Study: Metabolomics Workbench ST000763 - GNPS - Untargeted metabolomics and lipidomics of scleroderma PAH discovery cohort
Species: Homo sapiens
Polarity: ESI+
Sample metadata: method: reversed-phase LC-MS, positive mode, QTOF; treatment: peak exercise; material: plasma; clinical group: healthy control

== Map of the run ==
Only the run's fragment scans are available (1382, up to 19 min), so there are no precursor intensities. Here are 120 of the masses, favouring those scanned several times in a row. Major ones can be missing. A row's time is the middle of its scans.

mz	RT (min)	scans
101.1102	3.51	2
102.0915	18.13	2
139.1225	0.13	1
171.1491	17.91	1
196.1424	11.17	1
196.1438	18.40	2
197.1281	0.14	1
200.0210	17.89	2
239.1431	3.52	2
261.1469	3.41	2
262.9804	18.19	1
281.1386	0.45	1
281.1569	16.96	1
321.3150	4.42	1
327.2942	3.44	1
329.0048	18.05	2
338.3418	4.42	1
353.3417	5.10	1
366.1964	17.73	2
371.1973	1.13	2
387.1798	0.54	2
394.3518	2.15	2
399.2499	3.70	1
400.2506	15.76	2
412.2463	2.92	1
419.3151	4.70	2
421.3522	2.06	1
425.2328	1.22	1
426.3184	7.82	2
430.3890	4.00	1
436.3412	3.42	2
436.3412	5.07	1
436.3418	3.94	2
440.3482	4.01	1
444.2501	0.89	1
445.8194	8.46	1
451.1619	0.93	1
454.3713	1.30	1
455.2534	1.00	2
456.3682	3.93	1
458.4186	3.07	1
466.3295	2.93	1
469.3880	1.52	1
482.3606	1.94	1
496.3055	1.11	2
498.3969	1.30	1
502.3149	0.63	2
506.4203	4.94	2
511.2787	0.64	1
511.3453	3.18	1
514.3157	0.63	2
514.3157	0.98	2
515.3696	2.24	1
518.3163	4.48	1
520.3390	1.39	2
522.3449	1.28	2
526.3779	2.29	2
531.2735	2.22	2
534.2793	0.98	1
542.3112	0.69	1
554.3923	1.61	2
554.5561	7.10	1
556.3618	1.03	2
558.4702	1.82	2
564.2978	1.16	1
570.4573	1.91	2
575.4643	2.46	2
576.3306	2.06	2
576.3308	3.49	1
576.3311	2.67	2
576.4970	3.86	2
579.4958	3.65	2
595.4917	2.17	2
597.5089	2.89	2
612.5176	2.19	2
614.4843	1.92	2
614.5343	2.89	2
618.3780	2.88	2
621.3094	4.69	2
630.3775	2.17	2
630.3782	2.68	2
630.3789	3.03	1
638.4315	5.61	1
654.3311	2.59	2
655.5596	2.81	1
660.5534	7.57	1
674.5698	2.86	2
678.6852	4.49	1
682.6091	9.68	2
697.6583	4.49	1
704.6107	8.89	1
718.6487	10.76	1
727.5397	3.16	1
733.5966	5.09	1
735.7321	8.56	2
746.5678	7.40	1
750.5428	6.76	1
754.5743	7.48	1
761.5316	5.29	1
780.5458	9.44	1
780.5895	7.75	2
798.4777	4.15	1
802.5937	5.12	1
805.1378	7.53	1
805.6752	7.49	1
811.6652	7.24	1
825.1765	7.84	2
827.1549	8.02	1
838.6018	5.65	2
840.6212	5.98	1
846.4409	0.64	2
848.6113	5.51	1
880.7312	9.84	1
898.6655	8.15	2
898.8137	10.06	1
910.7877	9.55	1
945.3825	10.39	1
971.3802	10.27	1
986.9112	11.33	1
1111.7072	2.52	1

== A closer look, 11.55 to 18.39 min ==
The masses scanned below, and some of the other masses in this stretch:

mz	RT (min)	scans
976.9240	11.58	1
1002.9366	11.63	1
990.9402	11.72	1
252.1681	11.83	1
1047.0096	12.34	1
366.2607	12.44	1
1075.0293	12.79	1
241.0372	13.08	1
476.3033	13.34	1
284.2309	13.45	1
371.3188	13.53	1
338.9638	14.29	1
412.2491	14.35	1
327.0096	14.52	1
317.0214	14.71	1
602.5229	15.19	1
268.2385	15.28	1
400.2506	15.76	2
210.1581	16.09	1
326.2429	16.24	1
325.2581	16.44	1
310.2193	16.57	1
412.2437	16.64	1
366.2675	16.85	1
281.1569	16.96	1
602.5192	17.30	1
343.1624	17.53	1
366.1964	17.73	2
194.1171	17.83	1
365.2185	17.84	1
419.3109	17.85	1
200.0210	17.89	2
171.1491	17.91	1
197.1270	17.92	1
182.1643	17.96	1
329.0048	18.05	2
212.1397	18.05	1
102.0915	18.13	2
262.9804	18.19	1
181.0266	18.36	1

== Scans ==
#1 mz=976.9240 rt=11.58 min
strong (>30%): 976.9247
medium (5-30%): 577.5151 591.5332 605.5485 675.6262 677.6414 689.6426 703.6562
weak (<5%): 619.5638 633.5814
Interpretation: triacylglycerol; TG 59:1; C62H118O6; [M+NH4]+.
Assigned peaks:
m/z 577.5151 C37H69O4+
m/z 591.5332 C38H71O4+
m/z 605.5485 C39H73O4+
m/z 619.5638 C40H75O4+
m/z 675.6262 C44H83O4+
m/z 677.6414 C44H85O4+
m/z 689.6426 C45H85O4+
m/z 703.6562 C46H87O4+
m/z 976.9247 precursor

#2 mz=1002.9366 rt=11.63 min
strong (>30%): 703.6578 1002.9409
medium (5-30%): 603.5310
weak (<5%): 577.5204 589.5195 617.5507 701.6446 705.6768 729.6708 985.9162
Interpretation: triacylglycerol; TG 61:2; C64H120O6; [M+NH4]+.
Assigned peaks:
m/z 603.5310 C39H71O4+
m/z 701.6446 C46H85O4+
m/z 703.6578 C46H87O4+
m/z 705.6768 C46H89O4+
m/z 729.6708 C48H89O4+
m/z 1002.9409 precursor

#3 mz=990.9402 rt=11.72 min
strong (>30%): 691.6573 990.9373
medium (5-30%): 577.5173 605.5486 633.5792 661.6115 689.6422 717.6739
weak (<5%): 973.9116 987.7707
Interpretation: [M+NH4]+ of TG 60:1, C63H120O6 (rule-based lipid annotation).
Assigned peaks:
m/z 577.5173 C37H69O4+
m/z 605.5486 C39H73O4+
m/z 633.5792 C41H77O4+
m/z 661.6115 C43H81O4+
m/z 689.6422 C45H85O4+
m/z 691.6573 C45H87O4+
m/z 717.6739 C47H89O4+
m/z 990.9373 precursor

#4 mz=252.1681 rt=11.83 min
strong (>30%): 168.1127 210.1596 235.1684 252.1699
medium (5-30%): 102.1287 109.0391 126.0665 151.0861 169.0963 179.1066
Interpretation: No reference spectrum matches. Formula: undetermined.

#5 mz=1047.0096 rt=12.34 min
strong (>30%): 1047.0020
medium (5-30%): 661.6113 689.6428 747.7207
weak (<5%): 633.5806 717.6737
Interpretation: Ion formula probably C67H132NO6+.
Assigned peaks:
m/z 633.5806 C41H77O4+
m/z 661.6113 C43H81O4+
m/z 689.6428 C45H85O4+
m/z 717.6737 C47H89O4+
m/z 747.7207 C49H95O4+
m/z 1047.0020 precursor

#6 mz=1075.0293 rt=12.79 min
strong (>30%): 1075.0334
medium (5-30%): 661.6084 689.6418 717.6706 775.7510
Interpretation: Ion formula probably C69H136NO6+.
Assigned peaks:
m/z 661.6084 C43H81O4+
m/z 689.6418 C45H85O4+
m/z 717.6706 C47H89O4+
m/z 775.7510 C51H99O4+
m/z 1075.0334 precursor

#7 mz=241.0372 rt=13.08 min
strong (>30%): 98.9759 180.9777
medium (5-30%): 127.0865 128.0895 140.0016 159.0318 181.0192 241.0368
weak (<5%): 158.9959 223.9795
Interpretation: Likely metal adduct ion. (p = 0.53)

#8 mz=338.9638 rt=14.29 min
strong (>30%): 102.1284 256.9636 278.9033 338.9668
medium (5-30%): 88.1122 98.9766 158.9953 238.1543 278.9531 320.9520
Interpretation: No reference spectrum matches. Formula: undetermined. Precursor loses H2O to 320.9520. Low-mass fragments fit 102.1284 C6H16N+, 88.1122 C5H14N+.

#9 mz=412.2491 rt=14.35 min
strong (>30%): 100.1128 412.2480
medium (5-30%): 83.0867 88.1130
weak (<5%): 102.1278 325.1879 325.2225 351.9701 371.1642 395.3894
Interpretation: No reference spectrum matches. Formula candidates: C25H34NO4+ 0.41. Low-mass fragments fit 100.1128 C6H14N+, 88.1130 C5H14N+.

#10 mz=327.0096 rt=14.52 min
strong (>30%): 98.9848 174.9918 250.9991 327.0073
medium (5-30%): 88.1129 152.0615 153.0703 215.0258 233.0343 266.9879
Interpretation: Likely formula C9H18Cl3O4P ([M+H]+, ion C9H19Cl3O4P+).

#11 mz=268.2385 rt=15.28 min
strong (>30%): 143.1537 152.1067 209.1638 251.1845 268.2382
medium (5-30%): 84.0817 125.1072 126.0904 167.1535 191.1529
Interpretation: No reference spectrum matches. Formula candidates: C15H30N3O+ 0.34. Low-mass fragments fit 167.1535 C10H19N2+, 143.1537 C8H19N2+, 125.1072 C7H13N2+.

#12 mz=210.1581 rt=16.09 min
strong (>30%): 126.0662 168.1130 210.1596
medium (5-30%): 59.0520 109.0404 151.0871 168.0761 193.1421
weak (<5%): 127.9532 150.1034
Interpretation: Likely formula C11H19N3O ([M+H]+, ion C11H20N3O+). (p = 0.78).
Assigned peaks:
m/z 109.0404 C5H5N2O+ loss of C6H15N
m/z 126.0662 C5H8N3O+ loss of C6H12
m/z 151.0871 C8H11N2O+ loss of C3H9N
m/z 168.1130 C8H14N3O+ loss of C3H6
m/z 210.1596 precursor

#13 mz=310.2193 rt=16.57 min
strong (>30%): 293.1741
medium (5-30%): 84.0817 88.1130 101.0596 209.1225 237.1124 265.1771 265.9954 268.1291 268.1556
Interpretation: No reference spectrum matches. Formula: undetermined. Low-mass fragments fit 84.0817 C5H10N+.

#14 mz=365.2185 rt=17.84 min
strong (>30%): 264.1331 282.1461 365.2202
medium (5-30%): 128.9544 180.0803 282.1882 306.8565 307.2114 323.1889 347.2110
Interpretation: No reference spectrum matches. Formula: undetermined.

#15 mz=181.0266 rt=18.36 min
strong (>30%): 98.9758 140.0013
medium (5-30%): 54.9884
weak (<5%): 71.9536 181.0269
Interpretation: Likely calcium adduct ion: CaC6H9N2O2+. (p = 0.89)

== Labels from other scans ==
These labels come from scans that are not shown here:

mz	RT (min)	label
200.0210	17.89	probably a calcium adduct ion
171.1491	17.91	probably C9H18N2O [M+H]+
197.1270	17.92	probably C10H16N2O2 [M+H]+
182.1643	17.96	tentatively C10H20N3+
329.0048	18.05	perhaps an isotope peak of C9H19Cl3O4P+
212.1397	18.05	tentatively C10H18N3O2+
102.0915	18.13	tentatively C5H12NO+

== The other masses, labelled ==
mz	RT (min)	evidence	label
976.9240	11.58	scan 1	TG 59:1, C62H118O6 [M+NH4]+
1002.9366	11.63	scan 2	TG 61:2, C64H120O6 [M+NH4]+
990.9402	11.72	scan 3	TG 60:1, C63H120O6 [M+NH4]+
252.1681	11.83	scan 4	no label
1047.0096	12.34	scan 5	tentatively C67H132NO6+
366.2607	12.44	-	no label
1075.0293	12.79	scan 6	tentatively C69H136NO6+
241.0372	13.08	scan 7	probably a metal adduct ion
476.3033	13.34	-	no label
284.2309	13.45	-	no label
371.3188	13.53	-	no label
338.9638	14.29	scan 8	no label
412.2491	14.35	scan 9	no label
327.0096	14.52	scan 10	probably C9H18Cl3O4P [M+H]+
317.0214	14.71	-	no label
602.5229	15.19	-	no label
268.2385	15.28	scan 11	no label
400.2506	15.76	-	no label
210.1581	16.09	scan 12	probably C11H19N3O [M+H]+
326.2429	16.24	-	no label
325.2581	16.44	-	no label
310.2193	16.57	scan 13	no label
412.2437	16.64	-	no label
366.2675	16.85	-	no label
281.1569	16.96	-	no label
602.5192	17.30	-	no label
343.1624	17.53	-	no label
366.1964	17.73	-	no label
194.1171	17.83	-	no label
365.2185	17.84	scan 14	no label
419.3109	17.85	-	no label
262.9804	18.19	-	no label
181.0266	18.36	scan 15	probably a calcium adduct ion